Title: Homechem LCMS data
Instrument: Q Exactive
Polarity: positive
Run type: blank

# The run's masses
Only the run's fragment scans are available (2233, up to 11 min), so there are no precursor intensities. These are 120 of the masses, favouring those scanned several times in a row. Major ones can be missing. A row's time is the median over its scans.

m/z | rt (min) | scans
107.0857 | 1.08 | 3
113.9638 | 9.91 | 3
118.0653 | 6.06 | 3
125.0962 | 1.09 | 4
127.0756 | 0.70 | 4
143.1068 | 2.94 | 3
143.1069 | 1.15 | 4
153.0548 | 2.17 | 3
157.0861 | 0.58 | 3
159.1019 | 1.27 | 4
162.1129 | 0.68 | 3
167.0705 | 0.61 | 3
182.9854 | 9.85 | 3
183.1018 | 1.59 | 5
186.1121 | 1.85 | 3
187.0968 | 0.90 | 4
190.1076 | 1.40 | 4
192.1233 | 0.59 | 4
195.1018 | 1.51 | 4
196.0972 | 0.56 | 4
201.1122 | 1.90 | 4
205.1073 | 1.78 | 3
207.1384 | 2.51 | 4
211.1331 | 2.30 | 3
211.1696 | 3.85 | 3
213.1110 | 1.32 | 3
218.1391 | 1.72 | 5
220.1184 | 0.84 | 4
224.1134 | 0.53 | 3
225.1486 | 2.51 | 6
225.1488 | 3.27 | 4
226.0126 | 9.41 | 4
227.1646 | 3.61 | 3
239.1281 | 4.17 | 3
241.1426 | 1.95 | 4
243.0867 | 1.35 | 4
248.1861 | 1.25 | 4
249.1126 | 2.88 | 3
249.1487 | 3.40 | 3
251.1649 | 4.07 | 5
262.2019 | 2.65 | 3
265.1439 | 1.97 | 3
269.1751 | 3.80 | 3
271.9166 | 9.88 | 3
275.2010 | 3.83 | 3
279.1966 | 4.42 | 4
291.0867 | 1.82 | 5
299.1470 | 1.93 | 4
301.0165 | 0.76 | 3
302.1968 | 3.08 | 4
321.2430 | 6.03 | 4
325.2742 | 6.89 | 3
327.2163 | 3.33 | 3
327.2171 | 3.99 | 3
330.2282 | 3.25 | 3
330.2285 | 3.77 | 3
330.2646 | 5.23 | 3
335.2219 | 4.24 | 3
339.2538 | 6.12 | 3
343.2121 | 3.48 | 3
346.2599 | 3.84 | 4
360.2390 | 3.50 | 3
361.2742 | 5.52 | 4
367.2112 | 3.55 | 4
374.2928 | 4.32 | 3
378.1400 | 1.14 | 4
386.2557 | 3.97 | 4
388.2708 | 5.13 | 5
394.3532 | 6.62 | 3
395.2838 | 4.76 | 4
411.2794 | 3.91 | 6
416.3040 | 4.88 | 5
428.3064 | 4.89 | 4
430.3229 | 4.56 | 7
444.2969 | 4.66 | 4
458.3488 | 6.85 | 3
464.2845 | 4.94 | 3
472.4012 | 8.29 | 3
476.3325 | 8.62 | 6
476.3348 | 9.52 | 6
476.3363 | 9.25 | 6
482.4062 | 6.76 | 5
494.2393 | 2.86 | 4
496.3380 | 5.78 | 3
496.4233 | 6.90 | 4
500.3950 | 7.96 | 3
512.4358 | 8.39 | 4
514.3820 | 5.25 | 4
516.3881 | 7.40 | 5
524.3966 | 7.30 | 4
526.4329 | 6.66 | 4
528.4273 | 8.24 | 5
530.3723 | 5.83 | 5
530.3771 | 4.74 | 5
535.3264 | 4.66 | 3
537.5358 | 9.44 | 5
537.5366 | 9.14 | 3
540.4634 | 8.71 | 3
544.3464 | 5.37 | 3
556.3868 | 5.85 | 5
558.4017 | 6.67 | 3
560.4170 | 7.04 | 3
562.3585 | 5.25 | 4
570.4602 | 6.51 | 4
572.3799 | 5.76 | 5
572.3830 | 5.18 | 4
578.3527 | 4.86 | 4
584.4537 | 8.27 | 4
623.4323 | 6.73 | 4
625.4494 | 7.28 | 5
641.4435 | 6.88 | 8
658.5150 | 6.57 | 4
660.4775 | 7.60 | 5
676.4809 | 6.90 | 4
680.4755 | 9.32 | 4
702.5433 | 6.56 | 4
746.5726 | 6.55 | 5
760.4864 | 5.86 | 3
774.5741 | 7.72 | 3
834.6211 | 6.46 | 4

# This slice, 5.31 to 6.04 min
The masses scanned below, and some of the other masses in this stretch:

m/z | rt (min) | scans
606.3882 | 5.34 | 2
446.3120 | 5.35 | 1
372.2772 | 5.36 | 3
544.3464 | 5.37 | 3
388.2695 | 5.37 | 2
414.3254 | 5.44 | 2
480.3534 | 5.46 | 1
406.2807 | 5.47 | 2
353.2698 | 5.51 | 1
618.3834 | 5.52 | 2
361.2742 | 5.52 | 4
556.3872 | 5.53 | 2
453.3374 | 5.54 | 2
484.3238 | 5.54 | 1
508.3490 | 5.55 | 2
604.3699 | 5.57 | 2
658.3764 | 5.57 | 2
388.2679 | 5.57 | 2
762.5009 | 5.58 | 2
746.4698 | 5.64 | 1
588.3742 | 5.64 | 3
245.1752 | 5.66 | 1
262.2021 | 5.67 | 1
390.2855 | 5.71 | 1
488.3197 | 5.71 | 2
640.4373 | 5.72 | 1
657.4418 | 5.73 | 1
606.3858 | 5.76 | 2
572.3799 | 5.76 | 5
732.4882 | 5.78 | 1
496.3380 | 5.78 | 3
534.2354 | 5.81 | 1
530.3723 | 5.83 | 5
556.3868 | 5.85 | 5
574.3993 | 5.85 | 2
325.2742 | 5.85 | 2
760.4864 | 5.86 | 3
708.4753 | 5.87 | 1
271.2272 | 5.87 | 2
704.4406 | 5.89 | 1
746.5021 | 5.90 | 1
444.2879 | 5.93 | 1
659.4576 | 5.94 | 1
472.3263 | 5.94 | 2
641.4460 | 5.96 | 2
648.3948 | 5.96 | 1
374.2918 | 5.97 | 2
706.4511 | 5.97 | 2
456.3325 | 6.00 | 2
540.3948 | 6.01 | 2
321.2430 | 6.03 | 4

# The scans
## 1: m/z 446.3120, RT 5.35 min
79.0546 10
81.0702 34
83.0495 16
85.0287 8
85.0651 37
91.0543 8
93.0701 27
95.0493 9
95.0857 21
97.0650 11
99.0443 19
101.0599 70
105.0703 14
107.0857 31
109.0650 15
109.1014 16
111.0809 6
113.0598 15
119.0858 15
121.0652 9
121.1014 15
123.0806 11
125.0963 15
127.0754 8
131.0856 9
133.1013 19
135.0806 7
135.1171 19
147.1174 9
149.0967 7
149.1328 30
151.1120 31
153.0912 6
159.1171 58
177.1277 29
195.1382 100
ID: Best ion formula, uncertain: C23H44NO7+. Confidence 0.59.
Peaks: 79.0546 C6H7+ | 81.0702 C6H9+ | 83.0495 C5H7O+ | 85.0287 C4H5O2+ | 85.0651 C5H9O+ | 91.0543 C7H7+ | 93.0701 C7H9+ | 95.0493 C6H7O+ | 95.0857 C7H11+ | 97.0650 C6H9O+ | 99.0443 C5H7O2+ | 101.0599 C5H9O2+ | 105.0703 C8H9+ | 107.0857 C8H11+ | 109.0650 C7H9O+ | 109.1014 C8H13+ | 111.0809 C7H11O+ | 113.0598 C6H9O2+ | 119.0858 C9H11+ | 121.0652 C8H9O+ | 127.0754 C7H11O2+ | 131.0856 C10H11+ | 135.1171 C10H15+ | 149.1328 C11H17+ | 151.1120 C10H15O+ | 153.0912 C9H13O2+ | 159.1171 C12H15+ | 177.1277 C12H17O+ | 195.1382 C12H19O2+

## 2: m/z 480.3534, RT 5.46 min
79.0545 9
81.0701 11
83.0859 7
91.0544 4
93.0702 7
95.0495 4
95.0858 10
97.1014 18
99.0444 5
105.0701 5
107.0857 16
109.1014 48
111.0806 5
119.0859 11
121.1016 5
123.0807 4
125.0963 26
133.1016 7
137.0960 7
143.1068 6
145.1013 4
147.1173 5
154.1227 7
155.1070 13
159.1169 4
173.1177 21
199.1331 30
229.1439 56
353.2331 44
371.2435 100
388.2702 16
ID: Small ions: 173.1177 C9H17O3+, 155.1070 C9H15O2+, 154.1227 C9H16NO+, 143.1068 C8H15O2+, 119.0859 C9H11+, 109.1014 C8H13+, 107.0857 C8H11+, 105.0701 C8H9+, 97.1014 C7H13+, 95.0858 C7H11+, 93.0702 C7H9+, 83.0859 C6H11+, 81.0701 C6H9+, 79.0545 C6H7+. Ranked ion formulas (unconfirmed): C24H50NO8+ 0.23. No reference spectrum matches.

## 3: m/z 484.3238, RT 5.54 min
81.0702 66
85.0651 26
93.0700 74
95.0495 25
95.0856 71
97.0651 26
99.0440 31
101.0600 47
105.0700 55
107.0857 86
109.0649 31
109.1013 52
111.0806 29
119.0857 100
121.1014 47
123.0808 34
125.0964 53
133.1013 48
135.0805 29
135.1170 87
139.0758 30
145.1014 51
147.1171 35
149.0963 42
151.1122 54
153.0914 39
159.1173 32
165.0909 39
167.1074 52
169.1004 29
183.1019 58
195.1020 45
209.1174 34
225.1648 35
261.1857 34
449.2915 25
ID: Small ions: 167.1074 C10H15O2+, 159.1173 C12H15+, 151.1122 C10H15O+, 135.1170 C10H15+, 119.0857 C9H11+, 111.0806 C7H11O+, 109.1013 C8H13+, 109.0649 C7H9O+, 107.0857 C8H11+, 105.0700 C8H9+, 101.0600 C5H9O2+, 99.0440 C5H7O2+, 97.0651 C6H9O+, 95.0856 C7H11+, 95.0495 C6H7O+, 93.0700 C7H9+, 85.0651 C5H9O+, 81.0702 C6H9+. Formula: undetermined. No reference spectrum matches.

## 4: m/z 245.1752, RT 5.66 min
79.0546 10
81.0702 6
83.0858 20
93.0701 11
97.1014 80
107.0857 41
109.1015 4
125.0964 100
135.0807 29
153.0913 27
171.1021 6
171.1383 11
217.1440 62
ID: [M+H]+, C13H24O4, CCOC(=O)CCCCCCCC(=O)OCC, Diethyl azelate [level 2].
Peaks: 81.0702 C6H9+ | 83.0858 C6H11+ | 93.0701 C7H9+ | 97.1014 C7H13+ | 107.0857 C8H11+ | 109.1015 C8H13+ | 171.1021 C9H15O3+ | 171.1383 C10H19O2+ | 217.1440 C11H21O4+

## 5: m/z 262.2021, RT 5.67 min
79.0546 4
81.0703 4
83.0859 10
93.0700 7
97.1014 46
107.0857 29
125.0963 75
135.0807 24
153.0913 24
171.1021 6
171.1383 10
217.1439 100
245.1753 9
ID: Comes out with scan 4, and together they fit one molecule, C13H24O4, as [M+H]+ there and [M+NH4]+ here. Likely Diethyl azelate, CCOC(=O)CCCCCCCC(=O)OCC (C13H24O4, [M+NH4]+). Confidence 0.76. Likely class: Fatty Acyls.
Peaks: 79.0546 C6H7+ | 81.0703 C6H9+ | 83.0859 C6H11+ | 93.0700 C7H9+ | 97.1014 C7H13+ | 107.0857 C8H11+ | 171.1383 C10H19O2+ | 217.1439 C11H21O4+ | 245.1753 C13H25O4+
Chance of each structure for C13H24O4 [M+NH4]+: Diethyl azelate, CCOC(=O)CCCCCCCC(=O)OCC 76% | none of these 24%

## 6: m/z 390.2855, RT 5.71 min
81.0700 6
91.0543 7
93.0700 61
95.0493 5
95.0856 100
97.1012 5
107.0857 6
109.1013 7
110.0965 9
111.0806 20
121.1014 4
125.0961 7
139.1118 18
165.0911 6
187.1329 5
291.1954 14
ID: C20H40NO6+; most likely C20H36O6 as [M+NH4]+. No structure assigned. Confidence 0.84.
Peaks: 81.0700 C6H9+ | 91.0543 C7H7+ | 93.0700 C7H9+ | 95.0493 C6H7O+ | 95.0856 C7H11+ | 97.1012 C7H13+ | 107.0857 C8H11+ | 109.1013 C8H13+ | 111.0806 C7H11O+ | 139.1118 C9H15O+ | 165.0911 C10H13O2+ | 187.1329 C10H19O3+ | 291.1954 C18H27O3+

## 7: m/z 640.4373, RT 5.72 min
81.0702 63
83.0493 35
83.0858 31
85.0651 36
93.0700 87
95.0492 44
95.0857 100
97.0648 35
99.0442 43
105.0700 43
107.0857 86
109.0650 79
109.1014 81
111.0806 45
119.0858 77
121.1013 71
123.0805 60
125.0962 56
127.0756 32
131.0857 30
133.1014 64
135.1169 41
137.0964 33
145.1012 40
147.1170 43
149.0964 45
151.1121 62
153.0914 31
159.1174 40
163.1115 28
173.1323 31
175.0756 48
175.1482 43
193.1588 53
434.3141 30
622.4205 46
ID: Small ions: 173.1323 C13H17+, 159.1174 C12H15+, 151.1121 C10H15O+, 137.0964 C9H13O+, 135.1169 C10H15+, 131.0857 C10H11+, 127.0756 C7H11O2+, 119.0858 C9H11+, 111.0806 C7H11O+, 109.1014 C8H13+, 109.0650 C7H9O+, 107.0857 C8H11+, 105.0700 C8H9+, 99.0442 C5H7O2+, 97.0648 C6H9O+, 95.0857 C7H11+, 95.0492 C6H7O+, 93.0700 C7H9+, 85.0651 C5H9O+, 83.0858 C6H11+, 83.0493 C5H7O+, 81.0702 C6H9+. Ranked ion formulas (unconfirmed): C42H58NO4+ 0.42. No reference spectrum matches.

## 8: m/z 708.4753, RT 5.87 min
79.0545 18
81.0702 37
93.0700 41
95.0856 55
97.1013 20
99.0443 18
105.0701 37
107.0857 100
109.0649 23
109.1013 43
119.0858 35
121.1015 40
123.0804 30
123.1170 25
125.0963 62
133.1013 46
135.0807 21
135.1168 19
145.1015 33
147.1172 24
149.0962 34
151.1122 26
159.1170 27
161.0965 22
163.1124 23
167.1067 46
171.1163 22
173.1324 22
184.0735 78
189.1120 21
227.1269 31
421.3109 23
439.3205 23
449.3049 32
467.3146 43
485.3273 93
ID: Small ions: 173.1324 C13H17+, 163.1124 C11H15O+, 159.1170 C12H15+, 151.1122 C10H15O+, 135.1168 C10H15+, 123.1170 C9H15+, 119.0858 C9H11+, 109.1013 C8H13+, 109.0649 C7H9O+, 107.0857 C8H11+, 105.0701 C8H9+, 99.0443 C5H7O2+, 97.1013 C7H13+, 95.0856 C7H11+, 93.0700 C7H9+, 81.0702 C6H9+, 79.0545 C6H7+. Formula: undetermined. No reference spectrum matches.

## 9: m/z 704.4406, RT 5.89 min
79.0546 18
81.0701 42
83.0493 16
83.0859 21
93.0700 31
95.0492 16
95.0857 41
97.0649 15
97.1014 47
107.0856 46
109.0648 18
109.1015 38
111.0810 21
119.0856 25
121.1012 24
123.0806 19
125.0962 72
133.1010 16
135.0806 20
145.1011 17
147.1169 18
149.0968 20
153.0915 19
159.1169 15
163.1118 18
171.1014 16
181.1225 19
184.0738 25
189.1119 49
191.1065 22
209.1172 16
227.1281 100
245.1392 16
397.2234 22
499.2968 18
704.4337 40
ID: Small ions: 159.1169 C12H15+, 153.0915 C9H13O2+, 119.0856 C9H11+, 111.0810 C7H11O+, 109.1015 C8H13+, 109.0648 C7H9O+, 107.0856 C8H11+, 97.1014 C7H13+, 97.0649 C6H9O+, 95.0857 C7H11+, 95.0492 C6H7O+, 93.0700 C7H9+, 83.0859 C6H11+, 83.0493 C5H7O+, 81.0701 C6H9+, 79.0546 C6H7+. Ranked ion formulas (unconfirmed): C39H62NO10+ 0.15. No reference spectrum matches.

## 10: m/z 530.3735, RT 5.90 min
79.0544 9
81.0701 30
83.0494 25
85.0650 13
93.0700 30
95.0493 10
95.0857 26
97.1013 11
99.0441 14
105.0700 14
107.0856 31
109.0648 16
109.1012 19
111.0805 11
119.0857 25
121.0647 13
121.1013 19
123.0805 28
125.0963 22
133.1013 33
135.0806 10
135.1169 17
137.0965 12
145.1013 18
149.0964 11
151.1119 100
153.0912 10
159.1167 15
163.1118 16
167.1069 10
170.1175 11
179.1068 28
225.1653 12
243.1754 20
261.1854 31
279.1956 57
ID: Small ions: 163.1118 C11H15O+, 159.1167 C12H15+, 151.1119 C10H15O+, 137.0965 C9H13O+, 135.1169 C10H15+, 119.0857 C9H11+, 111.0805 C7H11O+, 109.1012 C8H13+, 109.0648 C7H9O+, 107.0856 C8H11+, 105.0700 C8H9+, 99.0441 C5H7O2+, 97.1013 C7H13+, 95.0857 C7H11+, 95.0493 C6H7O+, 93.0700 C7H9+, 85.0650 C5H9O+, 83.0494 C5H7O+, 81.0701 C6H9+, 79.0544 C6H7+. Formula: undetermined. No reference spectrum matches.

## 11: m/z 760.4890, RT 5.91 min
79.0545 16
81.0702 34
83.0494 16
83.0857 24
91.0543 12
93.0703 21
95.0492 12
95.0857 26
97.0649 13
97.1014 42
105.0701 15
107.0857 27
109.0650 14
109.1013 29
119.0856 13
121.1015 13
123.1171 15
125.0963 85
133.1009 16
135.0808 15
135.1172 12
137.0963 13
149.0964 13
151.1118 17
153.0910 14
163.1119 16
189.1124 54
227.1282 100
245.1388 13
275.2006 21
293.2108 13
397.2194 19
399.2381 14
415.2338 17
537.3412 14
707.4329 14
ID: Best ion formula, uncertain: C39H70NO13+. A better scan would help confirm this. Confidence 0.54.
Peaks: 79.0545 C6H7+ | 81.0702 C6H9+ | 83.0494 C5H7O+ | 83.0857 C6H11+ | 91.0543 C7H7+ | 93.0703 C7H9+ | 95.0492 C6H7O+ | 95.0857 C7H11+ | 97.0649 C6H9O+ | 97.1014 C7H13+ | 105.0701 C8H9+ | 107.0857 C8H11+ | 109.0650 C7H9O+ | 109.1013 C8H13+ | 119.0856 C9H11+ | 123.1171 C9H15+ | 135.1172 C10H15+ | 137.0963 C9H13O+ | 151.1118 C10H15O+ | 153.0910 C9H13O2+ | 163.1119 C11H15O+ | 189.1124 C9H17O4+ | 227.1282 C12H19O4+ | 245.1388 C12H21O5+ | 275.2006 C18H27O2+ | 293.2108 C18H29O3+ | 399.2381 C21H35O7+ | 415.2338 C21H35O8+ | 537.3412 C30H49O8+

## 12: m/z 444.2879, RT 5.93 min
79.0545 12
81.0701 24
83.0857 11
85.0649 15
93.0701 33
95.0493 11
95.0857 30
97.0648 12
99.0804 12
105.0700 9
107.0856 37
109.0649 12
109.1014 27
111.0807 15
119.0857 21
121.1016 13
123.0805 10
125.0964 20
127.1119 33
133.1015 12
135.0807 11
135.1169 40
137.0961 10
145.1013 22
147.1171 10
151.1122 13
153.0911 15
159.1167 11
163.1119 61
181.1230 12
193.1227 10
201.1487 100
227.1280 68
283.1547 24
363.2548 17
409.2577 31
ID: Small ions: 163.1119 C11H15O+, 159.1167 C12H15+, 151.1122 C10H15O+, 137.0961 C9H13O+, 135.1169 C10H15+, 127.1119 C8H15O+, 119.0857 C9H11+, 111.0807 C7H11O+, 109.1014 C8H13+, 109.0649 C7H9O+, 107.0856 C8H11+, 105.0700 C8H9+, 99.0804 C6H11O+, 97.0648 C6H9O+, 95.0857 C7H11+, 95.0493 C6H7O+, 93.0701 C7H9+, 85.0649 C5H9O+, 83.0857 C6H11+, 81.0701 C6H9+, 79.0545 C6H7+. Ranked ion formulas (unconfirmed): C23H43NO5P+ 0.25. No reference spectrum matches.

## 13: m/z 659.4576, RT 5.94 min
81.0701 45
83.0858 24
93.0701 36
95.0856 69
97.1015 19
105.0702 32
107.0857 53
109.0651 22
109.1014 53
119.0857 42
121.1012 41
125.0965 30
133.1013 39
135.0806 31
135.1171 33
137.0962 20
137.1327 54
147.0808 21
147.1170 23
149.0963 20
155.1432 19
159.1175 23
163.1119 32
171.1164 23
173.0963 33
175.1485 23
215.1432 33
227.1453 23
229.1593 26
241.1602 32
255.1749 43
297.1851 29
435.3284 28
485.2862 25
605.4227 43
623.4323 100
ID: Small ions: 171.1164 C13H15+, 163.1119 C11H15O+, 159.1175 C12H15+, 155.1432 C10H19O+, 137.1327 C10H17+, 137.0962 C9H13O+, 135.1171 C10H15+, 119.0857 C9H11+, 109.1014 C8H13+, 109.0651 C7H9O+, 107.0857 C8H11+, 105.0702 C8H9+, 97.1015 C7H13+, 95.0856 C7H11+, 93.0701 C7H9+, 83.0858 C6H11+, 81.0701 C6H9+. Formula: undetermined. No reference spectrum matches.

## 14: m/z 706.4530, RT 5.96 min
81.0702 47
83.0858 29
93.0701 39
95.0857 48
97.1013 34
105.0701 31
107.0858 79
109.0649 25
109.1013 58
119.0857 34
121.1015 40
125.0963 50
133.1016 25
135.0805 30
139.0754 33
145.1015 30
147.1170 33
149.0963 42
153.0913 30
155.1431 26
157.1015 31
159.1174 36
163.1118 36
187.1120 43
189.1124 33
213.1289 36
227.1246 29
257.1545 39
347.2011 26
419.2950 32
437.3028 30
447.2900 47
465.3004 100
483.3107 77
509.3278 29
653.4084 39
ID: Small ions: 163.1118 C11H15O+, 159.1174 C12H15+, 157.1015 C12H13+, 155.1431 C10H19O+, 119.0857 C9H11+, 109.1013 C8H13+, 109.0649 C7H9O+, 107.0858 C8H11+, 105.0701 C8H9+, 97.1013 C7H13+, 95.0857 C7H11+, 93.0701 C7H9+, 83.0858 C6H11+, 81.0702 C6H9+. Formula: undetermined. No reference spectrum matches.

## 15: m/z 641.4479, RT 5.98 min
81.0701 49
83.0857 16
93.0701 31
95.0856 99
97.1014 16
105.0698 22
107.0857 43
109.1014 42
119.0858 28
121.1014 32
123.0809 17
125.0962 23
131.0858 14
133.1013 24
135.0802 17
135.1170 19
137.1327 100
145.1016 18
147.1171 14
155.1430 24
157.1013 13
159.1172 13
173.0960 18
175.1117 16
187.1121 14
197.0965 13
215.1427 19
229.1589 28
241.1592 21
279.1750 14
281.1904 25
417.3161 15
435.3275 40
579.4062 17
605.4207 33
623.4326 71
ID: Small ions: 159.1172 C12H15+, 157.1013 C12H13+, 137.1327 C10H17+, 135.1170 C10H15+, 131.0858 C10H11+, 119.0858 C9H11+, 109.1014 C8H13+, 107.0857 C8H11+, 105.0698 C8H9+, 97.1014 C7H13+, 95.0856 C7H11+, 93.0701 C7H9+, 83.0857 C6H11+, 81.0701 C6H9+. Formula: undetermined. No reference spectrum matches.

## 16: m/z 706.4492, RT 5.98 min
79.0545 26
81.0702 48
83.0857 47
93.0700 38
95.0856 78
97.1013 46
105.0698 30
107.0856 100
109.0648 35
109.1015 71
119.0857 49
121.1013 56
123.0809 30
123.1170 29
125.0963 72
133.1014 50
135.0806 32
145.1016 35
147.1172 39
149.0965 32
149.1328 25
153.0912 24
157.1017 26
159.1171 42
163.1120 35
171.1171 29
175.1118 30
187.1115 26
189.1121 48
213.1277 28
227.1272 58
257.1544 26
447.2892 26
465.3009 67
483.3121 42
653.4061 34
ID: Small ions: 171.1171 C13H15+, 163.1120 C11H15O+, 159.1171 C12H15+, 157.1017 C12H13+, 149.1328 C11H17+, 123.1170 C9H15+, 119.0857 C9H11+, 109.1015 C8H13+, 109.0648 C7H9O+, 107.0856 C8H11+, 105.0698 C8H9+, 97.1013 C7H13+, 95.0856 C7H11+, 93.0700 C7H9+, 83.0857 C6H11+, 81.0702 C6H9+, 79.0545 C6H7+. Ranked ion formulas (unconfirmed): C46H60NO5+ 0.13. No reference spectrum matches.

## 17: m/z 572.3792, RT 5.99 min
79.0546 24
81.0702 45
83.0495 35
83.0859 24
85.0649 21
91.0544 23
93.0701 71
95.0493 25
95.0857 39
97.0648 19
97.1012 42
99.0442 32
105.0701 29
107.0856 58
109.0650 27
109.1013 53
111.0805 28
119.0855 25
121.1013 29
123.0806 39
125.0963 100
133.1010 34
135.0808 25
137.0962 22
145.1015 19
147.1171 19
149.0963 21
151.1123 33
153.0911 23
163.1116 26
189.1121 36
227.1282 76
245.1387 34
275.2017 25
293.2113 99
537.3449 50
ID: C30H54NO9+; most likely C30H50O9 as [M+NH4]+. No structure assigned. A better scan would help confirm this. Confidence 0.74.
Peaks: 79.0546 C6H7+ | 81.0702 C6H9+ | 83.0495 C5H7O+ | 83.0859 C6H11+ | 85.0649 C5H9O+ | 91.0544 C7H7+ | 93.0701 C7H9+ | 95.0493 C6H7O+ | 95.0857 C7H11+ | 97.0648 C6H9O+ | 97.1012 C7H13+ | 99.0442 C5H7O2+ | 105.0701 C8H9+ | 107.0856 C8H11+ | 109.0650 C7H9O+ | 109.1013 C8H13+ | 111.0805 C7H11O+ | 119.0855 C9H11+ | 137.0962 C9H13O+ | 151.1123 C10H15O+ | 153.0911 C9H13O2+ | 163.1116 C11H15O+ | 189.1121 C9H17O4+ | 227.1282 C12H19O4+ | 245.1387 C12H21O5+ | 275.2017 C18H27O2+ | 293.2113 C18H29O3+ | 537.3449 C30H49O8+

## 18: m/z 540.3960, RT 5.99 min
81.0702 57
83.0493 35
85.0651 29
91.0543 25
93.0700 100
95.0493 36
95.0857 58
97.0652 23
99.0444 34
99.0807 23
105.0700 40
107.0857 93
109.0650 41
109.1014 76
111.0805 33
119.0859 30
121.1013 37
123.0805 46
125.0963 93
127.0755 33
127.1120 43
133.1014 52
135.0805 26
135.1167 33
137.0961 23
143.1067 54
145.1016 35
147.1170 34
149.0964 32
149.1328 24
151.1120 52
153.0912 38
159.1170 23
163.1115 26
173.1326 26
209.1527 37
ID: Small ions: 173.1326 C13H17+, 159.1170 C12H15+, 151.1120 C10H15O+, 149.1328 C11H17+, 143.1067 C8H15O2+, 137.0961 C9H13O+, 135.1167 C10H15+, 127.1120 C8H15O+, 127.0755 C7H11O2+, 119.0859 C9H11+, 111.0805 C7H11O+, 109.1014 C8H13+, 109.0650 C7H9O+, 107.0857 C8H11+, 105.0700 C8H9+, 99.0807 C6H11O+, 99.0444 C5H7O2+, 97.0652 C6H9O+, 95.0857 C7H11+, 95.0493 C6H7O+, 93.0700 C7H9+, 91.0543 C7H7+, 85.0651 C5H9O+, 83.0493 C5H7O+, 81.0702 C6H9+. Possible markers: 91.0543 (benzyl or tropylium). Formula: undetermined. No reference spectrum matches.

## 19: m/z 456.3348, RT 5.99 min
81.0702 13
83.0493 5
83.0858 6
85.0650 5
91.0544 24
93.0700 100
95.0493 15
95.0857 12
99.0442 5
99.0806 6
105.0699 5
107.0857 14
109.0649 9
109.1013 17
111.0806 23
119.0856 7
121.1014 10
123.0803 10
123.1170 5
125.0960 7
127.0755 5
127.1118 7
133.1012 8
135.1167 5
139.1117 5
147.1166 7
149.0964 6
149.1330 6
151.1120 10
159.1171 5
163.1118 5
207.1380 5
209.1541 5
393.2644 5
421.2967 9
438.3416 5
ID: Best ion formula, uncertain: C25H46NO6+. The call may need more than this one scan. Confidence 0.54.
Peaks: 81.0702 C6H9+ | 83.0493 C5H7O+ | 83.0858 C6H11+ | 85.0650 C5H9O+ | 91.0544 C7H7+ | 93.0700 C7H9+ | 95.0493 C6H7O+ | 95.0857 C7H11+ | 99.0442 C5H7O2+ | 99.0806 C6H11O+ | 105.0699 C8H9+ | 107.0857 C8H11+ | 109.0649 C7H9O+ | 109.1013 C8H13+ | 111.0806 C7H11O+ | 119.0856 C9H11+ | 123.1170 C9H15+ | 127.0755 C7H11O2+ | 127.1118 C8H15O+ | 135.1167 C10H15+ | 139.1117 C9H15O+ | 149.1330 C11H17+ | 151.1120 C10H15O+ | 159.1171 C12H15+ | 163.1118 C11H15O+ | 207.1380 C13H19O2+ | 209.1541 C13H21O2+ | 393.2644 C23H37O5+ | 421.2967 C25H41O5+

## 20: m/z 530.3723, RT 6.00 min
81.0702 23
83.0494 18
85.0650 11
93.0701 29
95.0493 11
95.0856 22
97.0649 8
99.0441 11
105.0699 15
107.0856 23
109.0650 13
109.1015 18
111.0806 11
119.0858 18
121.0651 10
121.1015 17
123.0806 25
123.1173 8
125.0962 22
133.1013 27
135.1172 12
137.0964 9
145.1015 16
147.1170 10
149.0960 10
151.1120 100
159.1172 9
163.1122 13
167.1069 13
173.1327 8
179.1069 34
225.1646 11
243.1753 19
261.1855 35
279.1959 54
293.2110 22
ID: Small ions: 173.1327 C13H17+, 163.1122 C11H15O+, 159.1172 C12H15+, 151.1120 C10H15O+, 137.0964 C9H13O+, 135.1172 C10H15+, 123.1173 C9H15+, 121.0651 C8H9O+, 119.0858 C9H11+, 111.0806 C7H11O+, 109.1015 C8H13+, 109.0650 C7H9O+, 107.0856 C8H11+, 105.0699 C8H9+, 99.0441 C5H7O2+, 97.0649 C6H9O+, 95.0856 C7H11+, 95.0493 C6H7O+, 93.0701 C7H9+, 85.0650 C5H9O+, 83.0494 C5H7O+, 81.0702 C6H9+. Formula: undetermined. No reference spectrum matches. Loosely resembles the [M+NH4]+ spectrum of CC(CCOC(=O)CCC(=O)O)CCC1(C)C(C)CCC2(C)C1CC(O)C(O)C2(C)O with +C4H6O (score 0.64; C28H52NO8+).

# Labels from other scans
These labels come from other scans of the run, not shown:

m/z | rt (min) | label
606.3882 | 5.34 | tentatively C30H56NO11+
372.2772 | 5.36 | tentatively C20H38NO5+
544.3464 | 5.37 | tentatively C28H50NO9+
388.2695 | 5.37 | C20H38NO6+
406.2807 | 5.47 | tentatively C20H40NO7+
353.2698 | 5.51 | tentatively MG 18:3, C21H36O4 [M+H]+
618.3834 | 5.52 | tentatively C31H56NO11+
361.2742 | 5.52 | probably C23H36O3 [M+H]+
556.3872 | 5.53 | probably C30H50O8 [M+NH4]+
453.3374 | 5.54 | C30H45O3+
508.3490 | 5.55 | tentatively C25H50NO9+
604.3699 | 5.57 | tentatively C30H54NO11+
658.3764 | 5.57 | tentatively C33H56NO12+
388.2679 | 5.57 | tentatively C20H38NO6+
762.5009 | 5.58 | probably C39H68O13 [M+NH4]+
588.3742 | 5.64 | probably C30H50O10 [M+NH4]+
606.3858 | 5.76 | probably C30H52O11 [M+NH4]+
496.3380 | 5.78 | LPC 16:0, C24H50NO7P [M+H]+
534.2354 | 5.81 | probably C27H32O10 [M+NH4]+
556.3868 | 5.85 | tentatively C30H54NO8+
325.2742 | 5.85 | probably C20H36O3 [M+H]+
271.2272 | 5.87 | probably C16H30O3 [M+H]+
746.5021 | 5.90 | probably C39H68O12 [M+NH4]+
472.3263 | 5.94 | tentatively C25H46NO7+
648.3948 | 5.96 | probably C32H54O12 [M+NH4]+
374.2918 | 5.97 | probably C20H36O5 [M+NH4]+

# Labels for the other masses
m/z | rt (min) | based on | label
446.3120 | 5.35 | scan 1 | tentatively C23H44NO7+
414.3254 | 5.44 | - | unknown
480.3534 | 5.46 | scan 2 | unknown
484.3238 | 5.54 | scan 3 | unknown
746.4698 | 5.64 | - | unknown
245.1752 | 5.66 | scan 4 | putatively Diethyl azelate, C13H24O4 [M+H]+, usually a lab contaminant
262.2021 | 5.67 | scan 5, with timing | probably [M+NH4]+ of the molecule that gives 245.1752 (putatively Diethyl azelate), usually a lab contaminant
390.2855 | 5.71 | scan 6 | probably C20H36O6 [M+NH4]+
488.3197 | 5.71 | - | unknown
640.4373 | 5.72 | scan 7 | unknown
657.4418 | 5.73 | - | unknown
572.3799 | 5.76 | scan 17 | probably C30H50O9 [M+NH4]+
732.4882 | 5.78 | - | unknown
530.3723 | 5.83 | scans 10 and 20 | unknown
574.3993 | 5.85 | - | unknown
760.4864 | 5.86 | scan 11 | tentatively C39H70NO13+
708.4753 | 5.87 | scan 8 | unknown
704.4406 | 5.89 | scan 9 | unknown
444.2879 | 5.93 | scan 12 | unknown
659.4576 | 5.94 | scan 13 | unknown
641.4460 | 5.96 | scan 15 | unknown
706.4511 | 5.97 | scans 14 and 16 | unknown
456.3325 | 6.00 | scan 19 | tentatively C25H46NO6+
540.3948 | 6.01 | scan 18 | unknown
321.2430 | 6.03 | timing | probably [M+H-2H2O]+ of the molecule that gives 374.2918 (C20H36O5)

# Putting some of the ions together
- At 5.66 min, 2 masses probably come from one molecule, putatively Diethyl azelate (C13H24O4), usually a lab contaminant: 245.1752 [M+H]+ and 262.2021 [M+NH4]+.
- At 5.97 min, 2 masses probably come from one molecule, C20H36O5: 374.2918 [M+NH4]+ and 321.2430 [M+H-2H2O]+.